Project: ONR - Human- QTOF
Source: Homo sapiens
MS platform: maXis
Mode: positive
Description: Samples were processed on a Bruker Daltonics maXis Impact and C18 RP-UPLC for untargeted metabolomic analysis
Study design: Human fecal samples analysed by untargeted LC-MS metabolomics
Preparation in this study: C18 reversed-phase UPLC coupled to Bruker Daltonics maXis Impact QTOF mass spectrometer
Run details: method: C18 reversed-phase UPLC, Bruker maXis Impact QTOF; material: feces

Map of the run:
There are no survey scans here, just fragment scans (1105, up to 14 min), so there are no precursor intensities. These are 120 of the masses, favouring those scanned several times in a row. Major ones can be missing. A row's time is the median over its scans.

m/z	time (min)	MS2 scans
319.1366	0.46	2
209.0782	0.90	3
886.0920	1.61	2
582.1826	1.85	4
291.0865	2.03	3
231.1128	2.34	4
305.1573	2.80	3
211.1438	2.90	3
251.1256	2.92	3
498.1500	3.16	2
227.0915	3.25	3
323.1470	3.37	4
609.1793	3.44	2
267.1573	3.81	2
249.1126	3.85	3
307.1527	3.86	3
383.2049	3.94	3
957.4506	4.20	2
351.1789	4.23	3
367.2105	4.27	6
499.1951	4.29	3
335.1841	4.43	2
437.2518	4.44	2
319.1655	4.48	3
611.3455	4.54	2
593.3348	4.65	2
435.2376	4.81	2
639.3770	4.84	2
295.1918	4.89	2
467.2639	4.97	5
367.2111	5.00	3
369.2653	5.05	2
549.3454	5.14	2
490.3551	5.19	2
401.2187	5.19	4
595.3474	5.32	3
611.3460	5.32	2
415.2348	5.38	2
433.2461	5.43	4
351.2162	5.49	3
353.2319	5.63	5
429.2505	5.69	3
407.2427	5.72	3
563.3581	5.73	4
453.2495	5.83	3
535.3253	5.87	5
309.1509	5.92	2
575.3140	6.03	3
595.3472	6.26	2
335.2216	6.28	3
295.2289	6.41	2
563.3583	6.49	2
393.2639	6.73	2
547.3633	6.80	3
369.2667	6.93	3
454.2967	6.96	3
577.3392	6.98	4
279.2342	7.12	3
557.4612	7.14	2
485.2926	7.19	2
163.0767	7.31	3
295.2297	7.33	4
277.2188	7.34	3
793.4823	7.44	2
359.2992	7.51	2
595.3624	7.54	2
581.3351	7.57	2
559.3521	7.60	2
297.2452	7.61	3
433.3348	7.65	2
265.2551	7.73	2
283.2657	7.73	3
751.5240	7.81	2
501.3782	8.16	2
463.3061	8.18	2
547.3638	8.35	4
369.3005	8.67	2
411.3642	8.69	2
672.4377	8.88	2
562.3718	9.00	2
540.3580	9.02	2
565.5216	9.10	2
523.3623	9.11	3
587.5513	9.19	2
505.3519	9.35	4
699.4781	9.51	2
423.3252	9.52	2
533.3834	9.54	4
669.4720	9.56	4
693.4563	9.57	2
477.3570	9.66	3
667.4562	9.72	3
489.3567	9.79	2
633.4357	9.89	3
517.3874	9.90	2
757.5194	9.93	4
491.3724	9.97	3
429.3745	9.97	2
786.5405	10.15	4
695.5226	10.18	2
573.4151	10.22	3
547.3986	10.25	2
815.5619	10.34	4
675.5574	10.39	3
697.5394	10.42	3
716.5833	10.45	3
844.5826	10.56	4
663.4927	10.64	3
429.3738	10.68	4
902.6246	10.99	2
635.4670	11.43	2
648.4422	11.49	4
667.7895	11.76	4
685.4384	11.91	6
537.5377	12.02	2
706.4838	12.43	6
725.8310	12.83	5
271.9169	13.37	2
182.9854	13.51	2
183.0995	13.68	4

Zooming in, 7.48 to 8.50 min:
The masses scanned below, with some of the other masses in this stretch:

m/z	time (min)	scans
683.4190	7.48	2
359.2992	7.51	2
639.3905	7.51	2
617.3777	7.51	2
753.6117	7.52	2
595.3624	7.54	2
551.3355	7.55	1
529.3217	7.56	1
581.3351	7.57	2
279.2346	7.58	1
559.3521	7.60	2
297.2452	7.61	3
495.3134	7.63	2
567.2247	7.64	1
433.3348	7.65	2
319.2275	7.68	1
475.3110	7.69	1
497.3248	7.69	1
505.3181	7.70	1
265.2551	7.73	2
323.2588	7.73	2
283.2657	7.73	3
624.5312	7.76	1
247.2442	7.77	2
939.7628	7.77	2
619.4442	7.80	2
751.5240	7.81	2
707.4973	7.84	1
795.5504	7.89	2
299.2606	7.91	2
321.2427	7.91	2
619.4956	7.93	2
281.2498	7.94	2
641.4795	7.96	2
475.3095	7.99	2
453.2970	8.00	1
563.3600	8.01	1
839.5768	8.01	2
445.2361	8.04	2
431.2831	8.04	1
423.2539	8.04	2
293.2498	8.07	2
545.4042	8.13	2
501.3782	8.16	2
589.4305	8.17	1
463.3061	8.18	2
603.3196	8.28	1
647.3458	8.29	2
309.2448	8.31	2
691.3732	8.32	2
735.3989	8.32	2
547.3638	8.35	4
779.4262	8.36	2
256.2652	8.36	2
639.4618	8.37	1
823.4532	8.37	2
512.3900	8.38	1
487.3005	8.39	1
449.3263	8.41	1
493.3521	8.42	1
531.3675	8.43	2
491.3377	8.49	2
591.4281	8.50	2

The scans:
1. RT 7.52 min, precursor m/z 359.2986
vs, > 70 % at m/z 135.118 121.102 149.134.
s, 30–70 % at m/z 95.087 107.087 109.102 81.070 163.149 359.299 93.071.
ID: Tentatively Lithocholic acid, CC(CCC(=O)O)C1CCC2C3CCC4CC(O)CCC4(C)C3CCC12C (C24H40O3, [M+H-H2O]+). Estimated probability 0.60.
Peaks:
359.299 precursor
163.149 C12H19+
149.134 C11H17+
135.118 C10H15+
121.102 C9H13+
109.102 C8H13+
107.087 C8H11+
95.087 C7H11+
93.071 C7H9+
81.070 C6H9+
Possible structures for C24H40O3 [M+H-H2O]+ (probability):
Lithocholic acid, CC(CCC(=O)O)C1CCC2C3CCC4CC(O)CCC4(C)C3CCC12C 0.60
CC(CCC(=O)O)C1CCC2C3CCC4CCCC(O)C4(C)C3CCC12C 0.04
7alpha-Hydroxy-5beta-cholan-24-oic Acid, CC(CCC(=O)O)C1CCC2C3C(O)CC4CCCCC4(C)C3CCC12C 0.03
other 0.33

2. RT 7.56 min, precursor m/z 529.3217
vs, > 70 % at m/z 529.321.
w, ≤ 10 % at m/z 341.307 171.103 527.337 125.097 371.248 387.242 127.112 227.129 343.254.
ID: No formula scored well. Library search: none.

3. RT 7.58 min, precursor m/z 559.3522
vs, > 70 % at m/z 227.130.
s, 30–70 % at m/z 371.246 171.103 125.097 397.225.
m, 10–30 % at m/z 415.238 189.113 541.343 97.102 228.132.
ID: Tentative composition C29H51O10+.
Peaks:
541.343 C29H49O9+ (loss of H2O)
415.238 C21H35O8+
397.225 C21H33O7+
371.246 C20H35O6+
227.130 C12H19O4+
189.113 C9H17O4+
171.103 C9H15O3+
125.097 C8H13O+
97.102 C7H13+

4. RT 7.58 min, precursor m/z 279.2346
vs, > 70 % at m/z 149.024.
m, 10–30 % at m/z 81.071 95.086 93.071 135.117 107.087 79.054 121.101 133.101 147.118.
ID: Fragments with one fitting formula: 107.087 C8H11+, 93.071 C7H9+, 81.071 C6H9+. No formula scored well. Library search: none.

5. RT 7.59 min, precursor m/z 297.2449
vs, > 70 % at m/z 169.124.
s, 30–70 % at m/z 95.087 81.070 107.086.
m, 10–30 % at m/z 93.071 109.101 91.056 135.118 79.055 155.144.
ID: Ion formula C18H33O3+; adduct and structure open. Estimated probability 1.00.
Peaks:
169.124 C10H17O2+
155.144 C10H19O+
135.118 C10H15+
109.101 C8H13+
107.086 C8H11+
95.087 C7H11+
93.071 C7H9+
91.056 C7H7+
81.070 C6H9+
79.055 C6H7+

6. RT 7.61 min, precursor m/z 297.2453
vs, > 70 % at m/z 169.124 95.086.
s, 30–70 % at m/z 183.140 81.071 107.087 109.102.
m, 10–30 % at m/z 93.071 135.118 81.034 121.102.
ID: Ion formula C18H33O3+; adduct and structure open. Estimated probability 1.00.
Peaks:
183.140 C11H19O2+
169.124 C10H17O2+
135.118 C10H15+
121.102 C9H13+
109.102 C8H13+
107.087 C8H11+
95.086 C7H11+
93.071 C7H9+
81.071 C6H9+
81.034 C5H5O+

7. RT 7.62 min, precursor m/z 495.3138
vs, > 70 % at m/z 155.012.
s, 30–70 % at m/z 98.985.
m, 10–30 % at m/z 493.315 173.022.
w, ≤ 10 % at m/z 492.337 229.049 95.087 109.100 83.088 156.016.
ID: C24H48O8P+; most likely C24H47O8P as [M+H]+. No structure assigned. Estimated probability 0.95.
Peaks:
98.985 H4O4P+

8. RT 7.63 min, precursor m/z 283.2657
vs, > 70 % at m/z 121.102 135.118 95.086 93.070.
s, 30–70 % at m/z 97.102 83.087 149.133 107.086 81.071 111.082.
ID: C18H35O2+; most likely C18H34O2 as [M+H]+. No structure assigned. Estimated probability 0.85.
Peaks:
149.133 C11H17+
135.118 C10H15+
121.102 C9H13+
111.082 C7H11O+
107.086 C8H11+
97.102 C7H13+
95.086 C7H11+
93.070 C7H9+
83.087 C6H11+
81.071 C6H9+

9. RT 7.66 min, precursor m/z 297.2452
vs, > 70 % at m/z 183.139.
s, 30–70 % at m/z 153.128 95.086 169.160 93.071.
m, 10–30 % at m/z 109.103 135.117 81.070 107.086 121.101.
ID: Tentative composition C18H33O3+. This scan alone may not settle the call. Estimated probability 0.71.
Peaks:
183.139 C11H19O2+
169.160 C11H21O+
153.128 C10H17O+
135.117 C10H15+
121.101 C9H13+
109.103 C8H13+
107.086 C8H11+
95.086 C7H11+
93.071 C7H9+
81.070 C6H9+

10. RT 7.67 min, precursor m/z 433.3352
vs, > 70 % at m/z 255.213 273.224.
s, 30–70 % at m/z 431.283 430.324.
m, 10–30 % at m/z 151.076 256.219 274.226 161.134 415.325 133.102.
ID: C27H45O4+; most likely C27H44O4 as [M+H]+. No structure assigned. Estimated probability 0.93.
Peaks:
415.325 C27H43O3+ (loss of H2O)
273.224 C19H29O+
255.213 C19H27+
161.134 C12H17+
151.076 C9H11O2+
133.102 C10H13+

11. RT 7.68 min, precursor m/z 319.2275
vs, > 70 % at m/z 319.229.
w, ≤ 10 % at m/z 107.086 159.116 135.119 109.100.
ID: Ion formula C18H32NaO3+; adduct and structure open. Another ion of the same compound would help confirm this. Estimated probability 0.97.
Peaks:
319.229 precursor
135.119 C10H15+
107.086 C8H11+

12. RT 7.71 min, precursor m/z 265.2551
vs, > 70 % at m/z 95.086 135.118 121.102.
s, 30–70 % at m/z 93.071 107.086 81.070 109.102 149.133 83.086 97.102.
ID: Elutes with scan 8, and the two masses fit one molecule, C18H34O2, as [M+H]+ there and [M+H-H2O]+ here. That would make the ion C18H33O+.
Peaks:
149.133 C11H17+
135.118 C10H15+
121.102 C9H13+
109.102 C8H13+
107.086 C8H11+
97.102 C7H13+
95.086 C7H11+
93.071 C7H9+
83.086 C6H11+
81.070 C6H9+

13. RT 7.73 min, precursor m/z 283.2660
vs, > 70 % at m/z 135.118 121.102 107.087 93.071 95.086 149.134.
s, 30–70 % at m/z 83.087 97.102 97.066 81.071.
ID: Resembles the [M+H]+ spectrum of Lactobacillic acid (CCCCCCC1CC1CCCCCCCCCC(=O)O, m/z 297.2788); the precursor differs by -CH2. Likely C18H34O2, observed as [M+H]+. Most simply one CH2 fewer (demethylated form or lower homolog), position undetermined. Treat the relationship as a lead only.
Peaks:
149.134 C11H17+
135.118 C10H15+
121.102 C9H13+
107.087 C8H11+
97.102 C7H13+
97.066 C6H9O+
95.086 C7H11+
93.071 C7H9+
83.087 C6H11+
81.071 C6H9+

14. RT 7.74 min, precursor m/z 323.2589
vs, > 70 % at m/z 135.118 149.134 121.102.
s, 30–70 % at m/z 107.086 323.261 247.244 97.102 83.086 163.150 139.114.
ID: Tentative composition C18H36NaO3+. This scan alone may not settle the call. Estimated probability 0.73.
Peaks:
247.244 C18H31+
163.150 C12H19+
149.134 C11H17+
139.114 C9H15O+
135.118 C10H15+
121.102 C9H13+
107.086 C8H11+
97.102 C7H13+
83.086 C6H11+

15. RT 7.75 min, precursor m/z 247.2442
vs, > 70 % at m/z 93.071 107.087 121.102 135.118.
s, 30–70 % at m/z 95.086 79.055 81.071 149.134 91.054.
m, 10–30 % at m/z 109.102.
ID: Elutes with scan 8, and the two masses fit one molecule, C18H34O2, as [M+H]+ there and [M+H-2H2O]+ here. That would make the ion C18H31+.
Peaks:
149.134 C11H17+ (loss of C7H14)
135.118 C10H15+
121.102 C9H13+
109.102 C8H13+
107.087 C8H11+
95.086 C7H11+
93.071 C7H9+
91.054 C7H7+
81.071 C6H9+
79.055 C6H7+

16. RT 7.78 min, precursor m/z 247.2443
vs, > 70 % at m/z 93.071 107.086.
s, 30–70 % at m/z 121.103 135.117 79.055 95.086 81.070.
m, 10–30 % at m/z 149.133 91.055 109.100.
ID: Appears at about the same time as scan 8, and together they fit one molecule, C18H34O2, as [M+H]+ there and [M+H-2H2O]+ here. So this ion is probably C18H31+.
Peaks:
149.133 C11H17+ (loss of C7H14)
135.117 C10H15+
121.103 C9H13+
109.100 C8H13+
107.086 C8H11+
95.086 C7H11+
93.071 C7H9+
91.055 C7H7+
81.070 C6H9+
79.055 C6H7+

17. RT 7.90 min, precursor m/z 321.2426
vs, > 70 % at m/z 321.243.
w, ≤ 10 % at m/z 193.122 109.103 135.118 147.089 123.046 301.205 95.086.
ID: Tentative composition C20H33O3+. This scan alone may not settle the call. Estimated probability 0.82.
Peaks:
321.243 precursor
193.122 C12H17O2+
135.118 C10H15+
123.046 C7H7O2+
109.103 C8H13+
95.086 C7H11+

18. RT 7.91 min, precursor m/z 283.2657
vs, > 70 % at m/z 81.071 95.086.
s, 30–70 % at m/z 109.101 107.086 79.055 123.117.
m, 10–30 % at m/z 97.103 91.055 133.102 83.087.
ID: Tentative composition C18H35O2+. Possibly formed in the source. Estimated probability 0.89.
Peaks:
133.102 C10H13+
123.117 C9H15+
109.101 C8H13+
107.086 C8H11+
97.103 C7H13+
95.086 C7H11+
91.055 C7H7+
83.087 C6H11+
81.071 C6H9+
79.055 C6H7+

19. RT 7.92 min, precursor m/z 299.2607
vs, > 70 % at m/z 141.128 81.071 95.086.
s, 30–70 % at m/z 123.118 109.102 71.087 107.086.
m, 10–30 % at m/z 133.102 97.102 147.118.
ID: Tentatively 10-Oxooctadecanoic acid, CCCCCCCCC(=O)CCCCCCCCC(=O)O (C18H34O3, [M+H]+). Estimated probability 0.65. Class: Fatty Acyls.
Peaks:
147.118 C11H15+
141.128 C9H17O+
133.102 C10H13+
123.118 C9H15+
109.102 C8H13+
107.086 C8H11+
97.102 C7H13+
95.086 C7H11+
81.071 C6H9+
71.087 C5H11+
Possible structures for C18H34O3 [M+H]+ (probability):
10-Oxooctadecanoic acid, CCCCCCCCC(=O)CCCCCCCCC(=O)O 0.65
other 0.35

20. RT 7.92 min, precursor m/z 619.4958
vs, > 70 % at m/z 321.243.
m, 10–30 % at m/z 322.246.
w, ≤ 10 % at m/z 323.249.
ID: Comes out with scan 19, and together they fit one molecule, C18H34O3, as [M+H]+ there and [2M+Na]+ here. The ion is then C36H68NaO6+.

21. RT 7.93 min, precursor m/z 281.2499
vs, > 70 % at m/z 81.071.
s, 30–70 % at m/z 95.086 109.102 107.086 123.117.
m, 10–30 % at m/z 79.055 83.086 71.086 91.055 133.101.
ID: Comes out with scan 19, and together they fit one molecule, C18H34O3, as [M+H]+ there and [M+H-H2O]+ here. That would make the ion C18H33O2+.
Peaks:
133.101 C10H13+
123.117 C9H15+
109.102 C8H13+
107.086 C8H11+
95.086 C7H11+
91.055 C7H7+
83.086 C6H11+
81.071 C6H9+
79.055 C6H7+
71.086 C5H11+

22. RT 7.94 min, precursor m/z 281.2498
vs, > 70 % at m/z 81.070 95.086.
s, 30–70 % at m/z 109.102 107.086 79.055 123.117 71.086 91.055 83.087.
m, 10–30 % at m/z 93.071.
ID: Elutes with scan 19, and together they fit one molecule, C18H34O3, as [M+H]+ there and [M+H-H2O]+ here. The ion is then C18H33O2+.
Peaks:
123.117 C9H15+
109.102 C8H13+
107.086 C8H11+
95.086 C7H11+
93.071 C7H9+
91.055 C7H7+
83.087 C6H11+
81.070 C6H9+
79.055 C6H7+
71.086 C5H11+

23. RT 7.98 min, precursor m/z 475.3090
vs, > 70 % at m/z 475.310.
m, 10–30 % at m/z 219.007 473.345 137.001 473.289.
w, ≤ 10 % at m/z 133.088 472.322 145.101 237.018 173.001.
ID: No formula scored well. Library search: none.

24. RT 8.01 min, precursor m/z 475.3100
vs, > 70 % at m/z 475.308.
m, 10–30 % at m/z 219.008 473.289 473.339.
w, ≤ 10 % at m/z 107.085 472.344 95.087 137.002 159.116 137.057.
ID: Tentative composition C28H43O6+.

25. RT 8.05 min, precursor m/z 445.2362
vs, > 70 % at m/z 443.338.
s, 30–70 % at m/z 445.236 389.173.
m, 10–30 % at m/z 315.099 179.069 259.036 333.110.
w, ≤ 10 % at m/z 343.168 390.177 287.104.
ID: Tentative composition C20H39NaO7P+. Estimated probability 0.90. Class: Organic phosphonic acids and derivatives.
Peaks:
445.236 precursor
389.173 C16H31NaO7P+ (loss of C4H8)
333.110 C12H23NaO7P+
315.099 C12H21NaO6P+
287.104 C11H21NaO5P+
259.036 C8H13NaO6P+

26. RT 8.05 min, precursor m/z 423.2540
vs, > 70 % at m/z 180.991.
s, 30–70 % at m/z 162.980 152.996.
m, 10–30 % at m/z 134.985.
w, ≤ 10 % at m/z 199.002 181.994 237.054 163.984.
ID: Tentatively dibutyl 2-dibutoxyphosphorylbutanedioate, CCCCOC(=O)CC(C(=O)OCCCC)P(=O)(OCCCC)OCCCC (C20H39O7P, [M+H]+). This scan alone may not settle the call. Estimated probability 0.58.
Peaks:
237.054 C8H14O6P+
180.991 C4H6O6P+
162.980 C4H4O5P+
152.996 C3H6O5P+
134.985 C3H4O4P+
Possible structures for C20H39O7P [M+H]+ (probability):
dibutyl 2-dibutoxyphosphorylbutanedioate, CCCCOC(=O)CC(C(=O)OCCCC)P(=O)(OCCCC)OCCCC 0.58
other 0.42

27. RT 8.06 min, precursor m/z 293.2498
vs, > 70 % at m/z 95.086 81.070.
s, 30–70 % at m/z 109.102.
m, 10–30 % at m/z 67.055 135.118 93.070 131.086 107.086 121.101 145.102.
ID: Tentatively the lipid FA 18:3 methyl ester (C19H32O2, [M+H]+). Estimated probability 0.58.
Peaks:
145.102 C11H13+
135.118 C10H15+
131.086 C10H11+
121.101 C9H13+
109.102 C8H13+
107.086 C8H11+
95.086 C7H11+
93.070 C7H9+
81.070 C6H9+
67.055 C5H7+

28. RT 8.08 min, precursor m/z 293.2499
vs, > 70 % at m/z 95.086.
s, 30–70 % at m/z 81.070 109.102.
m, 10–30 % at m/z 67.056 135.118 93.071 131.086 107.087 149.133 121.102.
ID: Tentatively the lipid FA 18:3 methyl ester (C19H32O2, [M+H]+). Estimated probability 0.58.
Peaks:
149.133 C11H17+
135.118 C10H15+
131.086 C10H11+
121.102 C9H13+
109.102 C8H13+
107.087 C8H11+
95.086 C7H11+
93.071 C7H9+
81.070 C6H9+
67.056 C5H7+

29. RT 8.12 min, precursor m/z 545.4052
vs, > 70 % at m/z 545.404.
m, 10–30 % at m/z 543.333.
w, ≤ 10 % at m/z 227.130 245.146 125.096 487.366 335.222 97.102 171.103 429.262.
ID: Fragments with one fitting formula: 97.102 C7H13+. No formula scored well. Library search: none.

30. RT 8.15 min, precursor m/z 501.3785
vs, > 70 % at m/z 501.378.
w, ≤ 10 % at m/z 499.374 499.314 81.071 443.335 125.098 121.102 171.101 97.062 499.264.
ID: Fragments with one fitting formula: 81.071 C6H9+. No formula scored well. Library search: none.

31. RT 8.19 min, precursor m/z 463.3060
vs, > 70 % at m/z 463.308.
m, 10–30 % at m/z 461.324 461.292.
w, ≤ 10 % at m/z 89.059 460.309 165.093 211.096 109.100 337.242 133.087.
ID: Fragments with one fitting formula: 89.059 C4H9O2+. Often a marker: 89.059 (polyethylene glycol unit); isomers are possible. No formula scored well. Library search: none.

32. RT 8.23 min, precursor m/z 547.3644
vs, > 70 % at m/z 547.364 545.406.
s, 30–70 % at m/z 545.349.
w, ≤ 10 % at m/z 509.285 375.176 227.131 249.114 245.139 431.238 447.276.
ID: Tentative composition C32H51O7+. Another ion of the same compound would help confirm this.

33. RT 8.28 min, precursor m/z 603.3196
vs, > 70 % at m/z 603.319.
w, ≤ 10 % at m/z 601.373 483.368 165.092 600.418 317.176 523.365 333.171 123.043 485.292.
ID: Losses from the precursor: SO3 to 523.365. No formula scored well. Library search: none.

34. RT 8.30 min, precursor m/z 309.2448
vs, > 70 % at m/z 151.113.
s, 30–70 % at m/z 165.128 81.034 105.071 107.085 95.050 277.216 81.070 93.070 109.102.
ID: Level 3: related to FA 18:3;O, with +CH2 (+14.0157 Da). Formula C19H32O3, [M+H]+. Likely change: one more CH2 (methylated form or homolog). The link is tentative.
Peaks:
277.216 C18H29O2+ (loss of CH4O)
165.128 C11H17O+
151.113 C10H15O+
109.102 C8H13+
107.085 C8H11+
105.071 C8H9+
95.050 C6H7O+
93.070 C7H9+
81.070 C6H9+
81.034 C5H5O+

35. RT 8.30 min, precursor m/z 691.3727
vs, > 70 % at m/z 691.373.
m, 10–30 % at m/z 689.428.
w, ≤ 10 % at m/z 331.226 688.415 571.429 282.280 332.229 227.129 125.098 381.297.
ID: Fragments with one fitting formula: 125.098 C8H13O+. No formula scored well. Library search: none.

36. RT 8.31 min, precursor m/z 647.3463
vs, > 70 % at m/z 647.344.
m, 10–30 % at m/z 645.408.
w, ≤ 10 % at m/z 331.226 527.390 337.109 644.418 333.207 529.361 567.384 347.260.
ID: No formula scored well. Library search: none.

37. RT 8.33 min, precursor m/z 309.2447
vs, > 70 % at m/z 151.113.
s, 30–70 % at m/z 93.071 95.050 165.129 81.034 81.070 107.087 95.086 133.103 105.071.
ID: Likely the lipid FA 18:3;O methyl ester (C19H32O3, [M+H]+). Estimated probability 0.78.
Peaks:
165.129 C11H17O+
151.113 C10H15O+
133.103 C10H13+
107.087 C8H11+
105.071 C8H9+
95.086 C7H11+
95.050 C6H7O+
93.071 C7H9+
81.070 C6H9+
81.034 C5H5O+

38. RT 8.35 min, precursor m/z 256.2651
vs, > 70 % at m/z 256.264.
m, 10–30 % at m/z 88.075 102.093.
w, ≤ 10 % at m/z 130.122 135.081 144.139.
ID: C16H34NO+; most likely C16H33NO as [M+H]+. No structure assigned. Estimated probability 0.91.
Peaks:
256.264 precursor
144.139 C8H18NO+
130.122 C7H16NO+
102.093 C5H12NO+
88.075 C4H10NO+
Possible structures for C16H33NO [M+H]+ (probability):
N-dodecylbutanamide, CCCCCCCCCCCCNC(=O)CCC 0.12
Palmitamide, CCCCCCCCCCCCCCCC(N)=O 0.09
N-tetradecylacetamide, CCCCCCCCCCCCCCNC(C)=O 0.06
other 0.73

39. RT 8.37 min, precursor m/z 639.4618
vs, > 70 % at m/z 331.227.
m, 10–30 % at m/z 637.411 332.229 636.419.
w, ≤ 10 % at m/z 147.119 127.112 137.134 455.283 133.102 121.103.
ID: Elutes with scan 37, and the two masses fit one molecule, C19H32O3, as [M+H]+ there and [2M+Na]+ here. Likely the lipid FA 18:3;O methyl ester (C19H32O3, [2M+Na]+). Another ion of the same compound would help confirm this. Estimated probability 0.74.
Peaks:
455.283 C26H40NaO5+
147.119 C11H15+
137.134 C10H17+
133.102 C10H13+
127.112 C8H15O+
121.103 C9H13+

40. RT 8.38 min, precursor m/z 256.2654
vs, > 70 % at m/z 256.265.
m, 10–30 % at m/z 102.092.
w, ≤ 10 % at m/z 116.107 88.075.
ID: C16H34NO+; most likely C16H33NO as [M+H]+. No structure assigned. Estimated probability 0.99. Class: Fatty Acyls.
Peaks:
256.265 precursor
116.107 C6H14NO+
102.092 C5H12NO+
88.075 C4H10NO+

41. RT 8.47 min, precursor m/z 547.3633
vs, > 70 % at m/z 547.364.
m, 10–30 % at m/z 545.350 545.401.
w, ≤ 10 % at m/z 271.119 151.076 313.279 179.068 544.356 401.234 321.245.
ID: Tentative composition C30H52NaO7+. This scan alone may not settle the call.

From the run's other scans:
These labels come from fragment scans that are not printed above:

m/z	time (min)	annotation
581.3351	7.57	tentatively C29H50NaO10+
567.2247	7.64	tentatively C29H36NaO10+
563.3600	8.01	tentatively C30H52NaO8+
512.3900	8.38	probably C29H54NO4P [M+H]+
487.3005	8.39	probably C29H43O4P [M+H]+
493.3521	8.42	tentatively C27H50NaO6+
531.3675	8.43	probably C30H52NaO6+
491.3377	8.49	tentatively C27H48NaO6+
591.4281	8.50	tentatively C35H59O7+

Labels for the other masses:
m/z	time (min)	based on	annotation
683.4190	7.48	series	probably an ethoxylated polymer, in a series 44.026 Da apart in neutral mass
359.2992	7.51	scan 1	tentatively Lithocholic acid, C24H40O3 [M+H-H2O]+
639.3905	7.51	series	probably an ethoxylated polymer, in a series 44.026 Da apart in neutral mass
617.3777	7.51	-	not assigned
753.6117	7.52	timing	probably [2M+H]+ of the molecule that gives 359.2992 (tentatively Lithocholic acid)
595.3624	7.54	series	probably an ethoxylated polymer, in a series 44.026 Da apart in neutral mass
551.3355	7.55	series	probably an ethoxylated polymer, in a series 44.026 Da apart in neutral mass
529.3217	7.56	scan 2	not assigned
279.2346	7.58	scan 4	not assigned
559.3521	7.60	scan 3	tentatively C29H51O10+
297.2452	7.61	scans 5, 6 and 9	C18H33O3+
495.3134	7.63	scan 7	probably C24H47O8P [M+H]+
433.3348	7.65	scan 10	probably C27H44O4 [M+H]+
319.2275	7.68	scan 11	probably C18H32NaO3+
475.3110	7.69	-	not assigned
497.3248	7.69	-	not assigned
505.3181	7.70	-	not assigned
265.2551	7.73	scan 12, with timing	probably [M+H-H2O]+ of the molecule that gives 283.2657 (C18H34O2)
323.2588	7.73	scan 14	tentatively C18H36NaO3+
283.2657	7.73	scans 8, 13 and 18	probably C18H34O2 [M+H]+
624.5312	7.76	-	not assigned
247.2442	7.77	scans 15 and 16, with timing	probably [M+H-2H2O]+ of the molecule that gives 283.2657 (C18H34O2)
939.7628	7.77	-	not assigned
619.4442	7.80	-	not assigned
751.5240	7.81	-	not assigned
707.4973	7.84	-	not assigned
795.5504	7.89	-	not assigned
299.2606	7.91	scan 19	tentatively 10-Oxooctadecanoic acid, C18H34O3 [M+H]+
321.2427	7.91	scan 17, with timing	tentatively C20H33O3+, though it may just be [M+Na]+ of the molecule that gives 299.2606 (tentatively 10-Oxooctadecanoic acid)
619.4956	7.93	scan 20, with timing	probably [2M+Na]+ of the molecule that gives 299.2606 (tentatively 10-Oxooctadecanoic acid)
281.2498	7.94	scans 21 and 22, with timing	probably [M+H-H2O]+ of the molecule that gives 299.2606 (tentatively 10-Oxooctadecanoic acid)
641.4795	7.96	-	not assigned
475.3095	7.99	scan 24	tentatively C28H43O6+
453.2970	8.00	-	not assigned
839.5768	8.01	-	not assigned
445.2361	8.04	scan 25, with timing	probably [M+Na]+ of the molecule that gives 423.2539 (tentatively dibutyl 2-dibutoxyphosphorylbutanedioate), usually a lab contaminant
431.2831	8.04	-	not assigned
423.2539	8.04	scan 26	tentatively dibutyl 2-dibutoxyphosphorylbutanedioate, C20H39O7P [M+H]+, usually a lab contaminant
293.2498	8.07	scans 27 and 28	tentatively FA 18:3 methyl ester, C19H32O2 [M+H]+
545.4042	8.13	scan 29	not assigned
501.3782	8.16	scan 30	not assigned
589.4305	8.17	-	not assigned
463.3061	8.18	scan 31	not assigned
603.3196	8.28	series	probably an ethoxylated polymer, in a series 44.026 Da apart in neutral mass
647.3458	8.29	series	probably an ethoxylated polymer, in a series 44.026 Da apart in neutral mass
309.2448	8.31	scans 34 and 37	likely FA 18:3;O methyl ester, C19H32O3 [M+H]+
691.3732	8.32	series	probably an ethoxylated polymer, in a series 44.026 Da apart in neutral mass
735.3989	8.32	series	probably an ethoxylated polymer, in a series 44.026 Da apart in neutral mass
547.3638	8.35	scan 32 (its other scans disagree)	tentatively C32H51O7+
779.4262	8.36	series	probably an ethoxylated polymer, in a series 44.026 Da apart in neutral mass
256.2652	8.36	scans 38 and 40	probably C16H33NO [M+H]+
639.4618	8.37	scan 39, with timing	probably [2M+Na]+ of the molecule that gives 309.2448 (likely FA 18:3;O methyl ester)
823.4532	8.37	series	probably an ethoxylated polymer, in a series 44.026 Da apart in neutral mass
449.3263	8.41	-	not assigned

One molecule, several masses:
- At 7.51 min, 2 masses probably come from one molecule, tentatively Lithocholic acid (C24H40O3): 359.2992 [M+H-H2O]+ and 753.6117 [2M+H]+.
- At 7.73 min, 3 masses probably come from one molecule, C18H34O2: 283.2657 [M+H]+, 265.2551 [M+H-H2O]+ and 247.2442 [M+H-2H2O]+.
- At 7.91 min, 3 masses probably come from one molecule, tentatively 10-Oxooctadecanoic acid (C18H34O3): 299.2606 [M+H]+, 281.2498 [M+H-H2O]+ and 619.4956 [2M+Na]+.
- At 8.04 min, 2 masses probably come from one molecule, tentatively dibutyl 2-dibutoxyphosphorylbutanedioate (C20H39O7P), usually a lab contaminant: 423.2539 [M+H]+ and 445.2361 [M+Na]+.
- At 8.31 min, 2 masses probably come from one molecule, likely FA 18:3;O methyl ester (C19H32O3): 309.2448 [M+H]+ and 639.4618 [2M+Na]+.